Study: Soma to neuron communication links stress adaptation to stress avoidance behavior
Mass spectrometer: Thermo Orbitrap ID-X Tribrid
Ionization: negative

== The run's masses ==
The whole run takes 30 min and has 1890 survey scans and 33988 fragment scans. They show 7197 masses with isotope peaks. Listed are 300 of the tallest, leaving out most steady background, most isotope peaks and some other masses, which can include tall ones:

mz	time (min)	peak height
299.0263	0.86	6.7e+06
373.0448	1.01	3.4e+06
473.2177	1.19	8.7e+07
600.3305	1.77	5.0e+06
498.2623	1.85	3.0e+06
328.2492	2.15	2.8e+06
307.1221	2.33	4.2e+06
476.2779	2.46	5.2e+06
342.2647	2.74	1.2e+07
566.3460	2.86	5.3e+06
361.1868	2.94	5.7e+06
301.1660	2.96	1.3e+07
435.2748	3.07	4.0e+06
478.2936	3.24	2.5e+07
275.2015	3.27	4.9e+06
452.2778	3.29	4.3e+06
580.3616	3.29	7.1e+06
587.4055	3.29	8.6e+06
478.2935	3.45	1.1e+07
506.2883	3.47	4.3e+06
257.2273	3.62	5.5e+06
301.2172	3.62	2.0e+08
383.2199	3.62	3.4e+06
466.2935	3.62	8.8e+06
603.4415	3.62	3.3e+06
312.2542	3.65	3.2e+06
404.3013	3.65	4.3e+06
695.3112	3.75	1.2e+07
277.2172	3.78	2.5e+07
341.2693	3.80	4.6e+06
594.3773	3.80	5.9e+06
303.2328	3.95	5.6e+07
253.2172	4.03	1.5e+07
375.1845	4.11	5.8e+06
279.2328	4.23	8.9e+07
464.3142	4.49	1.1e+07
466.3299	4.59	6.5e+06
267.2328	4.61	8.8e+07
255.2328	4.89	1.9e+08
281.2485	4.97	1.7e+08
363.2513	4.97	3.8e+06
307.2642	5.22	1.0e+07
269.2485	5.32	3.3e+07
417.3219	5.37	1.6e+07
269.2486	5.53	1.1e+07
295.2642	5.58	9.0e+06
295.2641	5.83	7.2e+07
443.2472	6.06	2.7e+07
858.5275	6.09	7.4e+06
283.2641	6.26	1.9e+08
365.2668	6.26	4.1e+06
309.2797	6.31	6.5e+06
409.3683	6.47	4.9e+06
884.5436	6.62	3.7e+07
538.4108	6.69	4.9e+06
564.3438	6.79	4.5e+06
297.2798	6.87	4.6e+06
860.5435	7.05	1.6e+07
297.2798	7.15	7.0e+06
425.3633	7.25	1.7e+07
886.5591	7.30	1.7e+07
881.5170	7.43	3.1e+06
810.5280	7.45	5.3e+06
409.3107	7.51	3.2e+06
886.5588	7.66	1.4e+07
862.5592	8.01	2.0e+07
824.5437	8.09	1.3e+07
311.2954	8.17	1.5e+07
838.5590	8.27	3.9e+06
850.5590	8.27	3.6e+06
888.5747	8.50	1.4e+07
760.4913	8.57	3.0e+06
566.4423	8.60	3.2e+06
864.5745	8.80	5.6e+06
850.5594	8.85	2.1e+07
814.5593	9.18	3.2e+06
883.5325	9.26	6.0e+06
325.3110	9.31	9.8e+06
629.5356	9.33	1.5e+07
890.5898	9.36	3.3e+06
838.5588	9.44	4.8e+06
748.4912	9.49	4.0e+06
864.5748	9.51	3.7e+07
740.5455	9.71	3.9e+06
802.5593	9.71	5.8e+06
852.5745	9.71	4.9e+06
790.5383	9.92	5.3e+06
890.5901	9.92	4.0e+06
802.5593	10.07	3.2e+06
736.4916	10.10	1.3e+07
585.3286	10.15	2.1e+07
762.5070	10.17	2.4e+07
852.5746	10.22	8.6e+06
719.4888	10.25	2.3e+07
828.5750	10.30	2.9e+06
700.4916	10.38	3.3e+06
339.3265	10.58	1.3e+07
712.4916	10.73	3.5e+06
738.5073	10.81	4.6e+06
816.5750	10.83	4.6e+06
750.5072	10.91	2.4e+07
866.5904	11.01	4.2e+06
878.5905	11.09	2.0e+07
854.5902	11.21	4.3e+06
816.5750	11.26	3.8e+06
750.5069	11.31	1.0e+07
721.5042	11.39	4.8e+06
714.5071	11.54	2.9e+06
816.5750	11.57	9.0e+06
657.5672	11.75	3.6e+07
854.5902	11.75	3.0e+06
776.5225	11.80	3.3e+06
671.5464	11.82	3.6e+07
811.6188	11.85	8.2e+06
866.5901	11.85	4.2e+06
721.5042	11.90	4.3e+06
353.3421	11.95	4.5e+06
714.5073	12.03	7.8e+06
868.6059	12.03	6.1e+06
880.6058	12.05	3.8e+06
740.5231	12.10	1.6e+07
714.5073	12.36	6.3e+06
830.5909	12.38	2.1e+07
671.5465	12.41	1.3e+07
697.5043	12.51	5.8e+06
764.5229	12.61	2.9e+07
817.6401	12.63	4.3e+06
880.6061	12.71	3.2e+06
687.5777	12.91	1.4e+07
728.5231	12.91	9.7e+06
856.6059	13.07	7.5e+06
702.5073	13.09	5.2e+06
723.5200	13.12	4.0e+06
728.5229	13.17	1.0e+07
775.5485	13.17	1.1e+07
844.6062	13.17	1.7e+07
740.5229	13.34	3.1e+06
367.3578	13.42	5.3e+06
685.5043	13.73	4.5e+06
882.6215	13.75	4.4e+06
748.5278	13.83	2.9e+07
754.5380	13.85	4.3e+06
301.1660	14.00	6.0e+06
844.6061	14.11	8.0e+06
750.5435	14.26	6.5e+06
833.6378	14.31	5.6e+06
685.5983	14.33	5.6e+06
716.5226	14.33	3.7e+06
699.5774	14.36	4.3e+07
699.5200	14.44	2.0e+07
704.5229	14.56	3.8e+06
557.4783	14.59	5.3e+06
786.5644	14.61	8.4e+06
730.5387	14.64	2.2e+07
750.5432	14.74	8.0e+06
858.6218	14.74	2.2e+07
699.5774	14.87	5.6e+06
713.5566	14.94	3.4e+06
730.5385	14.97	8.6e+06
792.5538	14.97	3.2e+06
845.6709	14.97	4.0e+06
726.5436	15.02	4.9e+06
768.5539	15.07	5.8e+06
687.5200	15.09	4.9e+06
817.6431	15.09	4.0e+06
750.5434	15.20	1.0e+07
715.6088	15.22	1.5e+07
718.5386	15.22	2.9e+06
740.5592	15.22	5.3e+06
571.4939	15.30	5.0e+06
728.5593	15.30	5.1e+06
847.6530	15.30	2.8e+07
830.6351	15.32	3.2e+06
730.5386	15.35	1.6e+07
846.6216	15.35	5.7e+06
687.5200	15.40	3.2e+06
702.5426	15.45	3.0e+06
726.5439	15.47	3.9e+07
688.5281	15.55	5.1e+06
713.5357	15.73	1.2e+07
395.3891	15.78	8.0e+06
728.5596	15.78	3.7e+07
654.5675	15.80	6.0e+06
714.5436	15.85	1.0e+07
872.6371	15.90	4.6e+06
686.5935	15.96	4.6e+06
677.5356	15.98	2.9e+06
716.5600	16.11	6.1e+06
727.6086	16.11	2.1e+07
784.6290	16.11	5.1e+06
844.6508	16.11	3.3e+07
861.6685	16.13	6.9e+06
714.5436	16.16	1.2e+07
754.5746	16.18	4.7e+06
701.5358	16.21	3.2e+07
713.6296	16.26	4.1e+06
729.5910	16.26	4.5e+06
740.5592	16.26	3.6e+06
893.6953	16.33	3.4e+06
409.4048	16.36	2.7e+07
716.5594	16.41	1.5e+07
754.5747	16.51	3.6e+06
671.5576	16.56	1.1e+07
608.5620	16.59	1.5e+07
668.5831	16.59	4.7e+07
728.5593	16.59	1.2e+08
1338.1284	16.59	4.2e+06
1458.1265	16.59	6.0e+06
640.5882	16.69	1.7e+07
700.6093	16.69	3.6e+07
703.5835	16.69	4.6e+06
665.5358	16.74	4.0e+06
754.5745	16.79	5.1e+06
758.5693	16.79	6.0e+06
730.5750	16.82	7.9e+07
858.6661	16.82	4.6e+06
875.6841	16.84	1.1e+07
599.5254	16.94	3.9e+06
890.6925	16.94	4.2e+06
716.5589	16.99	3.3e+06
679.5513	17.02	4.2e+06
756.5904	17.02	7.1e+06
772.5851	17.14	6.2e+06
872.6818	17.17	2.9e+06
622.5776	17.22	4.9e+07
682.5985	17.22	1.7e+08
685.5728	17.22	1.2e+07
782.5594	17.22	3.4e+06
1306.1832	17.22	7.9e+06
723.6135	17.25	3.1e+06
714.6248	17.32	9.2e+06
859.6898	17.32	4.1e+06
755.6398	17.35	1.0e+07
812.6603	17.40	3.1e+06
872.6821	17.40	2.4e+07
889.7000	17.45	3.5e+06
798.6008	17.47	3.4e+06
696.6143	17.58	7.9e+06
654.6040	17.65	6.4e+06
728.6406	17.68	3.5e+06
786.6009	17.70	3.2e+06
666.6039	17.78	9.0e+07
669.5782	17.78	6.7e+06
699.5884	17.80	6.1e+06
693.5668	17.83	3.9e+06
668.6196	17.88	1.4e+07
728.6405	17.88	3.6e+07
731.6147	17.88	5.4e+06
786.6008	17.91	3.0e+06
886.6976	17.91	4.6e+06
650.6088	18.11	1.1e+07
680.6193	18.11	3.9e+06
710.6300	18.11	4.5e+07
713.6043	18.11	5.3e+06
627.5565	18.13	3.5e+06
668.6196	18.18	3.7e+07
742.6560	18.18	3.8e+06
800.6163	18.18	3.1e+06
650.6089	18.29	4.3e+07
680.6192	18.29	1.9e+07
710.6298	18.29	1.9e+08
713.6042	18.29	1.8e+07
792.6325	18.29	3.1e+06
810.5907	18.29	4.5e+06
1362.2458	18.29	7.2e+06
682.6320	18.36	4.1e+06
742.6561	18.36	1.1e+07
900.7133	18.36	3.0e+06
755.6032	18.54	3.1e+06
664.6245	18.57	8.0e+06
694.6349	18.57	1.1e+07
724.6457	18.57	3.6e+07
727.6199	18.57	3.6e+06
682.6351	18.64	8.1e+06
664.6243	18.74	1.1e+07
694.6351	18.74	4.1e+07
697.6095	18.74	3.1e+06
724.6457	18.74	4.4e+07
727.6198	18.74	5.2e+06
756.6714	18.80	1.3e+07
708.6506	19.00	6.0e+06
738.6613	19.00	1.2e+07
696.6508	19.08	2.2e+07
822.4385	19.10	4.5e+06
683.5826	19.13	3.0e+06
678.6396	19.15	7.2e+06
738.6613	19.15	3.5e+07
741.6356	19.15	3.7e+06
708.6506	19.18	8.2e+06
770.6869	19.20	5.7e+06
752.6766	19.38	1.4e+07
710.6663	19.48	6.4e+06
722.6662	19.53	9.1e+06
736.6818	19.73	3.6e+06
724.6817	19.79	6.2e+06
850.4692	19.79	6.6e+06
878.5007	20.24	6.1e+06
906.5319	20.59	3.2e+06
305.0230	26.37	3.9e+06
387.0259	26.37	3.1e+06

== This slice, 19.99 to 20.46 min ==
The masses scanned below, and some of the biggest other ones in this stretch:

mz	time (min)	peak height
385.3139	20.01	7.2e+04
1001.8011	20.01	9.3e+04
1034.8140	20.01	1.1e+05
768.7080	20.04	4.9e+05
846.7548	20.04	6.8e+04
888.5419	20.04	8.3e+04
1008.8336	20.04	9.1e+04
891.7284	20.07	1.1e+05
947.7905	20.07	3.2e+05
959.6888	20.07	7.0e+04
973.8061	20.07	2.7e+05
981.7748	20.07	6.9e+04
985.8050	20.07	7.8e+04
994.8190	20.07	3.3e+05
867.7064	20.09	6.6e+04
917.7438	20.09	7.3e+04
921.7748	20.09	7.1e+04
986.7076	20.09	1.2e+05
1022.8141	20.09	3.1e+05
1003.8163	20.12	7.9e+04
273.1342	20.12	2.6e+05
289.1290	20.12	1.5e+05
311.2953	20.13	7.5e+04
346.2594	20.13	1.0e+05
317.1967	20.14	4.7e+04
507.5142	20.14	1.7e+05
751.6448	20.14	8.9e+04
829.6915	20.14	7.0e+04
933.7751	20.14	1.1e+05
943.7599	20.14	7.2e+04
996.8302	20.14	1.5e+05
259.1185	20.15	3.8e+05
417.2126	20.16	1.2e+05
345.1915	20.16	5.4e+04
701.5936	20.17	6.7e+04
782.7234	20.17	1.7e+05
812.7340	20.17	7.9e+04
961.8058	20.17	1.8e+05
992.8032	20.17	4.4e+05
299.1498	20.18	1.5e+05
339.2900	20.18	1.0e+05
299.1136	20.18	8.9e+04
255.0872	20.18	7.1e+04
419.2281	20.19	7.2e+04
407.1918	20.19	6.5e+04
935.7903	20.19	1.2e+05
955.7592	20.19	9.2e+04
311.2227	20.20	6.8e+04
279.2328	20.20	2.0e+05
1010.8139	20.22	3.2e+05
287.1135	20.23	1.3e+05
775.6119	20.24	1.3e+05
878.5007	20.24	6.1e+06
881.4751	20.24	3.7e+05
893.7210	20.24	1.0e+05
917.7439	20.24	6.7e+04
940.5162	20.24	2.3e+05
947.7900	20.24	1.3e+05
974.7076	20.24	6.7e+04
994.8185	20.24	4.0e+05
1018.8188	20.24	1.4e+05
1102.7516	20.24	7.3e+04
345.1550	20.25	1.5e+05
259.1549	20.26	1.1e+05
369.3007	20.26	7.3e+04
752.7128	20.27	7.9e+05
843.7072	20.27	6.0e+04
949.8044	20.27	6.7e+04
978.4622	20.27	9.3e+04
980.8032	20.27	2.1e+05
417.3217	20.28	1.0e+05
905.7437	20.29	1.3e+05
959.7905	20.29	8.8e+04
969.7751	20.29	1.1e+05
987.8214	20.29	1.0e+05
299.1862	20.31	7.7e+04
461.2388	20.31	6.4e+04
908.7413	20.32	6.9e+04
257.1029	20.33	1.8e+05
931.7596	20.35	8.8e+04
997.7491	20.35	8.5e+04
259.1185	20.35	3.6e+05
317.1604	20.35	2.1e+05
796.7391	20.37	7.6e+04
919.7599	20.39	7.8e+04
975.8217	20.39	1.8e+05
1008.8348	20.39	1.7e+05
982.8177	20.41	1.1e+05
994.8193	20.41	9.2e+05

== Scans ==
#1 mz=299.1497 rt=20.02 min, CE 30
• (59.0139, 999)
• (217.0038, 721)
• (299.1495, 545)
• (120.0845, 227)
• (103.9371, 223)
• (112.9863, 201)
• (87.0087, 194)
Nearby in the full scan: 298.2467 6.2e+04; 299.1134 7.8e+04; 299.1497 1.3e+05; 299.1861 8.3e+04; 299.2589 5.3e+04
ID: Best ion formula, uncertain: C15H23O6-. A better scan would help confirm this. The spectrum may be mixed.

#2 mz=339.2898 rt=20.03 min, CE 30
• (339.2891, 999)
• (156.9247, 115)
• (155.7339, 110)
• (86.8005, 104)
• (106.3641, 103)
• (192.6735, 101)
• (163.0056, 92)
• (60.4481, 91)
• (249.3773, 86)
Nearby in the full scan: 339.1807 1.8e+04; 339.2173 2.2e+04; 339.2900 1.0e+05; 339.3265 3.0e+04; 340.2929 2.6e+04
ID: Best ion formula, uncertain: C21H39O3-. A better scan would help confirm this. The spectrum may be mixed.

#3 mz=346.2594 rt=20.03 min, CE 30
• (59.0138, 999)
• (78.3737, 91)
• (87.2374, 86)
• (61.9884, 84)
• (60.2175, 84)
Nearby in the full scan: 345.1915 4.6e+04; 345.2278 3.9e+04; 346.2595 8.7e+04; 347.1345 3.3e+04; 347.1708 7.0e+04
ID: The ion is C18H36NO5-.
Peak formulas, by exact mass:
  59.0138 C2H3O2-

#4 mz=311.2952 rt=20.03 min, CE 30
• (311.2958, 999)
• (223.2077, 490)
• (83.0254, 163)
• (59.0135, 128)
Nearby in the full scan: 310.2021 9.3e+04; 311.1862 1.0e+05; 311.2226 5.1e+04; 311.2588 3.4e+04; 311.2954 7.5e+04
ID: Best ion formula, uncertain: C20H39O2-. The spectrum may be mixed.
Peak formulas, by exact mass:
  59.0135 C2H3O2-
  223.2077 C15H27O- (loss of C5H12O)
  311.2958 C20H39O2- (precursor)

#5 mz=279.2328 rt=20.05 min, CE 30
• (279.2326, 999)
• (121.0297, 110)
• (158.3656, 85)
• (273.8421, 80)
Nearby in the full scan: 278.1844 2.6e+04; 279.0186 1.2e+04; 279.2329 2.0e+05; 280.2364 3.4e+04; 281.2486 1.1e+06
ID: The ion is C18H31O2-. This ion alone may not settle the call.

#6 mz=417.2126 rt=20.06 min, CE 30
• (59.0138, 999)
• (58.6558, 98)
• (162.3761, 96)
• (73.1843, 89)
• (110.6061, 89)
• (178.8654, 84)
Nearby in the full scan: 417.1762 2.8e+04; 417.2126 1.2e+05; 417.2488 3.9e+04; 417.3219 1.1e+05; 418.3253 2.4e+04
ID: The ion is C20H33O9-. A better scan would help confirm this. The spectrum may be mixed.
Peak formulas, by exact mass:
  59.0138 C2H3O2-

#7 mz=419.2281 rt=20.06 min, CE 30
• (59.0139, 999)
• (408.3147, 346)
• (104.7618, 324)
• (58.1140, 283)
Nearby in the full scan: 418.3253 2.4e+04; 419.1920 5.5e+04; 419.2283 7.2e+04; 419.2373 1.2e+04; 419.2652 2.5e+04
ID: The ion is C20H35O9-. A better scan would help confirm this. The spectrum may be mixed.
Peak formulas, by exact mass:
  59.0139 C2H3O2-

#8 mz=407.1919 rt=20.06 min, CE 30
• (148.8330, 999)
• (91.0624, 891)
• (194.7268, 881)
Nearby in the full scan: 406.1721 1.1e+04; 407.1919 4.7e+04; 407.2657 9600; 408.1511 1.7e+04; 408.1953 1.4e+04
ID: The ion is C18H31O10-. A better scan would help confirm this.

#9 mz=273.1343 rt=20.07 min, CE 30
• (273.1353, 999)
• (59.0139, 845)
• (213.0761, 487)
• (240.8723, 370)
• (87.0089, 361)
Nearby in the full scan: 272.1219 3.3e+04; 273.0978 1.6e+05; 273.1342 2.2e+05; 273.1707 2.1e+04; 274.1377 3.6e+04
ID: Best ion formula, uncertain: C13H21O6-.
Peak formulas, by exact mass:
  59.0139 C2H3O2-
  87.0089 C3H3O3- (loss of C10H18O3)
  213.0761 C10H13O5- (loss of C3H8O)
  273.1353 C13H21O6- (precursor)

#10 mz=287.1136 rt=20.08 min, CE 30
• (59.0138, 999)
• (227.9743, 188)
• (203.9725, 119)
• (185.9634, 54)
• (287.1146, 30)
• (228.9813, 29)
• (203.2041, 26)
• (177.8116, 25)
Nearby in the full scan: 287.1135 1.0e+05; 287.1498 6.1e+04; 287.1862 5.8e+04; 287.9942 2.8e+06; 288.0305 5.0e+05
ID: Best ion formula, uncertain: C13H19O7-. Possibly formed in the source. The spectrum may be mixed.
Peak formulas, by exact mass:
  59.0138 C2H3O2-
  287.1146 C13H19O7- (precursor)

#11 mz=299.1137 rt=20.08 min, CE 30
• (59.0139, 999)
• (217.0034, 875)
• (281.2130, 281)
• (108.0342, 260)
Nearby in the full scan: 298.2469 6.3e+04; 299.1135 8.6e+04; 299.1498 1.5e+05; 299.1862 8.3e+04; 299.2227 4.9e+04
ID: Best ion formula, uncertain: C14H19O7-. A better scan would help confirm this. The spectrum may be mixed.

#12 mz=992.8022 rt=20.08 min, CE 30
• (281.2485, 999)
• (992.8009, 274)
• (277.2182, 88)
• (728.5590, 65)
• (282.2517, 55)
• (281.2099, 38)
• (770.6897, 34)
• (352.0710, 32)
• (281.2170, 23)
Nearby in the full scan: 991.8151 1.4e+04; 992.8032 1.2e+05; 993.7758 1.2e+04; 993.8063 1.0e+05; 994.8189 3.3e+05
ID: Ion C59H111NO8P-, likely [M-H]- of C59H112NO8P; structure open. Class: Glycerophospholipids.
Peak formulas, by exact mass:
  277.2182 C18H29O2-
  281.2485 C18H33O2-
  728.5590 C41H79NO7P-
  992.8009 C59H111NO8P- (precursor)
Candidates for C59H112NO8P [M-H]-, with the chance of each:
  CCCCCCC=CCCCCCCCCCC(=O)NCCOP(=O)(O)OCC(COC=CCCCCCCCCCCCCCCCC)OC(=O)CCCCC=CCCCCCCCCCCC: 0.15
  not listed: 0.85

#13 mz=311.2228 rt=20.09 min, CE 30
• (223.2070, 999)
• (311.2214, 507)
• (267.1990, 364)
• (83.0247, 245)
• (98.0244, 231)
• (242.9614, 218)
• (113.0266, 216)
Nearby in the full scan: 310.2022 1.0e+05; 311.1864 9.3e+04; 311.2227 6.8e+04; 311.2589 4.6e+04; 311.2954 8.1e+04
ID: The ion is C18H31O4-. A better scan would help confirm this. The spectrum may be mixed.

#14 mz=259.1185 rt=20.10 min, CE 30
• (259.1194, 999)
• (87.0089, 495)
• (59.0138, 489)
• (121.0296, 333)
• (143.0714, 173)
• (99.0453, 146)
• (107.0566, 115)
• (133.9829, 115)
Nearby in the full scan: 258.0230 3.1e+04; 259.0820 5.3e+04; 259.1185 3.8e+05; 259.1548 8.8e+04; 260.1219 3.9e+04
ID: The ion is C12H19O6-.
Peak formulas, by exact mass:
  59.0138 C2H3O2-
  87.0089 C3H3O3- (loss of C9H16O3)
  99.0453 C5H7O2- (loss of C7H12O4)
  121.0296 C7H5O2-
  143.0714 C7H11O3- (loss of C5H8O3)
  259.1194 C12H19O6- (precursor)

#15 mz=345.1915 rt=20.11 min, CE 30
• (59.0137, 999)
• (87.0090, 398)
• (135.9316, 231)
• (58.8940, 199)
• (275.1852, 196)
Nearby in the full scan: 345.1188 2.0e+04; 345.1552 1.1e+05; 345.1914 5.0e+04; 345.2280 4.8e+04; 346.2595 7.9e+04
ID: The ion is C17H29O7-.
Peak formulas, by exact mass:
  59.0137 C2H3O2-
  87.0090 C3H3O3-

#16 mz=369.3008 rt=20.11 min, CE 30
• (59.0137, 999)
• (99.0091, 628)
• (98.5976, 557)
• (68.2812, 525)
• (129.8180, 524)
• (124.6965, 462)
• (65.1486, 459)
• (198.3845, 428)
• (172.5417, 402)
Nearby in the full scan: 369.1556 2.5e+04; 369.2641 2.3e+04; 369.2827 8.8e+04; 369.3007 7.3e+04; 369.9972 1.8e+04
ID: The ion is C22H41O4-. The spectrum may be mixed.

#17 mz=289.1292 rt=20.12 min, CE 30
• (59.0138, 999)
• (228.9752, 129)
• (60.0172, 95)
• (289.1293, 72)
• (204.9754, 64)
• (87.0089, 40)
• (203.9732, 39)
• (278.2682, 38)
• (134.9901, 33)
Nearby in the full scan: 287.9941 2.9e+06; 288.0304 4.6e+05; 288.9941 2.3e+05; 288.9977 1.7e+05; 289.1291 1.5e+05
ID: The ion is C13H21O7-. This ion alone may not settle the call.
Peak formulas, by exact mass:
  59.0138 C2H3O2-
  87.0089 C3H3O3-
  289.1293 C13H21O7- (precursor)

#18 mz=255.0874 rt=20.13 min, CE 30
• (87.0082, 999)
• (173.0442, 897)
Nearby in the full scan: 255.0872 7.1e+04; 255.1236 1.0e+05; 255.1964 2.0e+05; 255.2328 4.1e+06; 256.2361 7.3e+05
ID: The ion is C12H15O6-.
Peak formulas, by exact mass:
  87.0082 C3H3O3- (loss of C9H12O3)

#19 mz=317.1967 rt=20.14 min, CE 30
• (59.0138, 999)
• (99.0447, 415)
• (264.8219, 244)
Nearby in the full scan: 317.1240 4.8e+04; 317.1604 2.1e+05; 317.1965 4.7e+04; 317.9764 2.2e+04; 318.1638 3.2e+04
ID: The ion is C16H29O6-.
Peak formulas, by exact mass:
  59.0138 C2H3O2-
  99.0447 C5H7O2-

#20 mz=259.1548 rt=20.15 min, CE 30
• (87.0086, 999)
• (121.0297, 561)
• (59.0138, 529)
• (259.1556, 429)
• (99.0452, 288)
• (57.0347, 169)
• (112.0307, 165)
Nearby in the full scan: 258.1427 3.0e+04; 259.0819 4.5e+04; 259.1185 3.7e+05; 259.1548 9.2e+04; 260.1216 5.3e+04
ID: The ion is C13H23O5-.
Peak formulas, by exact mass:
  57.0347 C3H5O-
  59.0138 C2H3O2-
  87.0086 C3H3O3- (loss of C10H20O2)
  99.0452 C5H7O2- (loss of C8H16O3)
  121.0297 C7H5O2-
  259.1556 C13H23O5- (precursor)

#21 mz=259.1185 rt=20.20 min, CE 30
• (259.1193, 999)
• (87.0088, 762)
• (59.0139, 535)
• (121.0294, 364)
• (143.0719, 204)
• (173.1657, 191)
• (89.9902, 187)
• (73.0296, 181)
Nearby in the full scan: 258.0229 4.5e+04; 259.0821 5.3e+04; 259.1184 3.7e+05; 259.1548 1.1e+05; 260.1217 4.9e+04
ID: The ion is C12H19O6-.
Peak formulas, by exact mass:
  59.0139 C2H3O2-
  73.0296 C3H5O2- (loss of C9H14O4)
  87.0088 C3H3O3- (loss of C9H16O3)
  121.0294 C7H5O2-
  143.0719 C7H11O3- (loss of C5H8O3)
  259.1193 C12H19O6- (precursor)

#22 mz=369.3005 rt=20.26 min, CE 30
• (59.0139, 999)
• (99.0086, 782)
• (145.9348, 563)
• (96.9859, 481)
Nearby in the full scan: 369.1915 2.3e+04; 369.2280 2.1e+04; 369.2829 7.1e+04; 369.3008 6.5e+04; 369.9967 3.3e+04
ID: The ion is C22H41O4-.
Peak formulas, by exact mass:
  59.0139 C2H3O2-
  99.0086 C4H3O3-

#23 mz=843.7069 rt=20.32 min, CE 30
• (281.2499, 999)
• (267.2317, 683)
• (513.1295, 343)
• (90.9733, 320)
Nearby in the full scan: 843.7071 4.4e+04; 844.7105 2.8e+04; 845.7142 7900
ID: Best ion formula, uncertain: C53H95O7-.

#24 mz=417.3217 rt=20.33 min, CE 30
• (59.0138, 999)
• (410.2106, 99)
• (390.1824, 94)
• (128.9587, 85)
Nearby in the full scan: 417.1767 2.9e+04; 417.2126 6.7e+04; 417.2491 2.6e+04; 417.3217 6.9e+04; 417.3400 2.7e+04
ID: The ion is C23H45O6-.
Peak formulas, by exact mass:
  59.0138 C2H3O2-

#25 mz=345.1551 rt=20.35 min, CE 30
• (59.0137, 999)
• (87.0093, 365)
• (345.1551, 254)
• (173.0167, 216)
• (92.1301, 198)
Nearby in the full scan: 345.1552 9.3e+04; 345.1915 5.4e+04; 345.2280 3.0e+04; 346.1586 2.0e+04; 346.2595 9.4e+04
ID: The ion is C16H25O8-.
Peak formulas, by exact mass:
  59.0137 C2H3O2-
  87.0093 C3H3O3-
  345.1551 C16H25O8- (precursor)

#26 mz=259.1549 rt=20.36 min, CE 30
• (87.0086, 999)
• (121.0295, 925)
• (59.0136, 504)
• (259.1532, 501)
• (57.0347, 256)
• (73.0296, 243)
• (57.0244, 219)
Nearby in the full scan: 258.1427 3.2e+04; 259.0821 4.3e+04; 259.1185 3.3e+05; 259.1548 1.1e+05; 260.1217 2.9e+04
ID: The ion is C13H23O5-.
Peak formulas, by exact mass:
  57.0347 C3H5O-
  59.0136 C2H3O2-
  73.0296 C3H5O2- (loss of C10H18O3)
  87.0086 C3H3O3- (loss of C10H20O2)
  121.0295 C7H5O2-
  259.1532 C13H23O5- (precursor)

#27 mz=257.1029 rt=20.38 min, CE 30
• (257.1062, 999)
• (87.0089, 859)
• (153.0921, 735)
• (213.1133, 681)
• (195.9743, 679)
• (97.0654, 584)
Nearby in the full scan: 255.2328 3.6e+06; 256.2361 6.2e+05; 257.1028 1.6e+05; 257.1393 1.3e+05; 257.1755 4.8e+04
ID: The ion is C12H17O6-.
Peak formulas, by exact mass:
  87.0089 C3H3O3- (loss of C9H14O3)
  97.0654 C6H9O- (loss of C6H8O5)
  153.0921 C9H13O2- (loss of C3H4O4)
  213.1133 C11H17O4- (loss of CO2)

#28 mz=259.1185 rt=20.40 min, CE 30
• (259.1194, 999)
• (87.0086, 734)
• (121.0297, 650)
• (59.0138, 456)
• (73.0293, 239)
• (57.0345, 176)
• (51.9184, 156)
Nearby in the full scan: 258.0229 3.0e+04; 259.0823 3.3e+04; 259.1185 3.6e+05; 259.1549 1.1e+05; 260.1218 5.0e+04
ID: The ion is C12H19O6-.
Peak formulas, by exact mass:
  57.0345 C3H5O-
  59.0138 C2H3O2-
  73.0293 C3H5O2- (loss of C9H14O4)
  87.0086 C3H3O3- (loss of C9H16O3)
  121.0297 C7H5O2-
  259.1194 C12H19O6- (precursor)

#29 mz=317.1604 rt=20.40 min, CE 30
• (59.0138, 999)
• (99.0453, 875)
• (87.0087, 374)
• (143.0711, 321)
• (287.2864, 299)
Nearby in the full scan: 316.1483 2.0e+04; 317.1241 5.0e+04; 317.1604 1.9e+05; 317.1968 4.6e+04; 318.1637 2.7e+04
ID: The ion is C15H25O7-.
Peak formulas, by exact mass:
  59.0138 C2H3O2-
  87.0087 C3H3O3-
  99.0453 C5H7O2-
  143.0711 C7H11O3- (loss of C8H14O4)

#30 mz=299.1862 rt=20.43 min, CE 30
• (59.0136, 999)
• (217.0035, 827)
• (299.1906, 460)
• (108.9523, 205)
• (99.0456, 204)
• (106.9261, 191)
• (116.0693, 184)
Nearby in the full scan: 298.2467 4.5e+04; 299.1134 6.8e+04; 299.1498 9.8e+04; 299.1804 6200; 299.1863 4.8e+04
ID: Best ion formula, uncertain: C16H27O5-. The spectrum may be mixed.

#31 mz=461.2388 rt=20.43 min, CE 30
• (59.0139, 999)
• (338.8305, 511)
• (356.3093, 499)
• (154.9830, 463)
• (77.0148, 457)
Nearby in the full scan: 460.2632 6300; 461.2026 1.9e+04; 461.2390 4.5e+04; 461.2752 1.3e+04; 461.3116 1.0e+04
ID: Best ion formula, uncertain: C22H37O10-. Much of the strong signal is not assigned to this ion. The spectrum may be mixed.

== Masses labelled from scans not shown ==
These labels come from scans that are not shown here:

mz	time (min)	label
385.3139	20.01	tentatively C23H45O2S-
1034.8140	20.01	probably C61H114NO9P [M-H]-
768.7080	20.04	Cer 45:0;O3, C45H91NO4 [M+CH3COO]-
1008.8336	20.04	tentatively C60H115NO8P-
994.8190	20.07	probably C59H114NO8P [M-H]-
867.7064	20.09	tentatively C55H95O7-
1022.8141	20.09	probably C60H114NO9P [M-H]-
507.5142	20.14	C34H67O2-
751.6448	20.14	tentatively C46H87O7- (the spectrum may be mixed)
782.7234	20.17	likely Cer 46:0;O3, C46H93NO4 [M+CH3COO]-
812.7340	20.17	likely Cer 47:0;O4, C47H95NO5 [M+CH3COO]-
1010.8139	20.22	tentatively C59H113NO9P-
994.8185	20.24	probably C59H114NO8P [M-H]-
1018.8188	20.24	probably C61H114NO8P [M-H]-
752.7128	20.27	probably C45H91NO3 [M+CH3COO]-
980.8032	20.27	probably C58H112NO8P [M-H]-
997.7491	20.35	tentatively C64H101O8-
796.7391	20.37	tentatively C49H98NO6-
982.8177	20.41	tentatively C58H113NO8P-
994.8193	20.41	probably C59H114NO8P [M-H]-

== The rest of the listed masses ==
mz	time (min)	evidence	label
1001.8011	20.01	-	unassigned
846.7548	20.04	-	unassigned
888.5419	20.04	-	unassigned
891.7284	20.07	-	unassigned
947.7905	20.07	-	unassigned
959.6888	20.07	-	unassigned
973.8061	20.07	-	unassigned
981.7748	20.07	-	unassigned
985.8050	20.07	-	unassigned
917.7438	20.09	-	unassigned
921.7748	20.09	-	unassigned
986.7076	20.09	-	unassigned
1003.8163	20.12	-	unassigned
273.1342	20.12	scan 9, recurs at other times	tentatively C13H21O6- (perhaps background, or a peak's tail)
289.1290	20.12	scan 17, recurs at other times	probably C13H21O7- (perhaps background, or a peak's tail)
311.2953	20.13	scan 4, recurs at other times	tentatively C20H39O2- (the spectrum may be mixed) (perhaps background, or a peak's tail)
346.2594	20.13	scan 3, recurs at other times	C18H36NO5- (perhaps background, or a peak's tail)
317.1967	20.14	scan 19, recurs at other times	C16H29O6- (perhaps background, or a peak's tail)
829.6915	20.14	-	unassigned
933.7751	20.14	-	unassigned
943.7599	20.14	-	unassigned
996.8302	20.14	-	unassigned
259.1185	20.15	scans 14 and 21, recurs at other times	C12H19O6- (perhaps background, or a peak's tail)
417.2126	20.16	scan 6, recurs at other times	probably C20H33O9- (the spectrum may be mixed) (perhaps background, or a peak's tail)
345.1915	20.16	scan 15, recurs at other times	C17H29O7- (perhaps background, or a peak's tail)
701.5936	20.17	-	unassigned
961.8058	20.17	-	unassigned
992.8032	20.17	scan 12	probably C59H112NO8P [M-H]-
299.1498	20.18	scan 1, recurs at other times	tentatively C15H23O6- (the spectrum may be mixed) (perhaps background, or a peak's tail)
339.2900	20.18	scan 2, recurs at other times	tentatively C21H39O3- (the spectrum may be mixed) (perhaps background, or a peak's tail)
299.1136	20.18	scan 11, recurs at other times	tentatively C14H19O7- (the spectrum may be mixed) (perhaps background, or a peak's tail)
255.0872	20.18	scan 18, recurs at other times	C12H15O6- (perhaps background, or a peak's tail)
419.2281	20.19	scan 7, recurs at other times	probably C20H35O9- (the spectrum may be mixed) (perhaps background, or a peak's tail)
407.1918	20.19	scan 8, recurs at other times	probably C18H31O10- (perhaps background, or a peak's tail)
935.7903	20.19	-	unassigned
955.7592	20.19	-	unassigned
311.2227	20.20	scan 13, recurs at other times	probably C18H31O4- (the spectrum may be mixed) (perhaps background, or a peak's tail)
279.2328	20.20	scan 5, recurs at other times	probably C18H31O2- (perhaps background, or a peak's tail)
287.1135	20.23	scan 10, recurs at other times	tentatively C13H19O7- (the spectrum may be mixed) (perhaps background, or a peak's tail)
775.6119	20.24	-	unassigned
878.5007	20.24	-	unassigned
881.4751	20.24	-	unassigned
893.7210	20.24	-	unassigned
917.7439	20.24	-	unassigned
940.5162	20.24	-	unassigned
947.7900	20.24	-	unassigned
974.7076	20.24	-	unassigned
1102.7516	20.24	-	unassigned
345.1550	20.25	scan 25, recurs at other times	C16H25O8- (perhaps background, or a peak's tail)
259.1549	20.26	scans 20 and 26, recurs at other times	C13H23O5- (perhaps background, or a peak's tail)
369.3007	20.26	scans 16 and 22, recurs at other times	probably C22H41O4- (the spectrum may be mixed) (perhaps background, or a peak's tail)
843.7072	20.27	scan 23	tentatively C53H95O7-
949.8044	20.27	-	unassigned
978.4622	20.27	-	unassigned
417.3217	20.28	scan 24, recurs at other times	C23H45O6- (perhaps background, or a peak's tail)
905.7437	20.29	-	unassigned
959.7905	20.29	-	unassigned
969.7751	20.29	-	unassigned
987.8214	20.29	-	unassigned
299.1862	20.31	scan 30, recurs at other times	tentatively C16H27O5- (the spectrum may be mixed) (perhaps background, or a peak's tail)
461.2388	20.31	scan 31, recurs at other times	tentatively C22H37O10- (the spectrum may be mixed) (perhaps background, or a peak's tail)
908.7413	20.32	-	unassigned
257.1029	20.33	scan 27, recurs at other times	C12H17O6- (perhaps background, or a peak's tail)
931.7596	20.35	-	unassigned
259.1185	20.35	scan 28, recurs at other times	C12H19O6- (perhaps background, or a peak's tail)
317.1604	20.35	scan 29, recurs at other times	C15H25O7- (perhaps background, or a peak's tail)
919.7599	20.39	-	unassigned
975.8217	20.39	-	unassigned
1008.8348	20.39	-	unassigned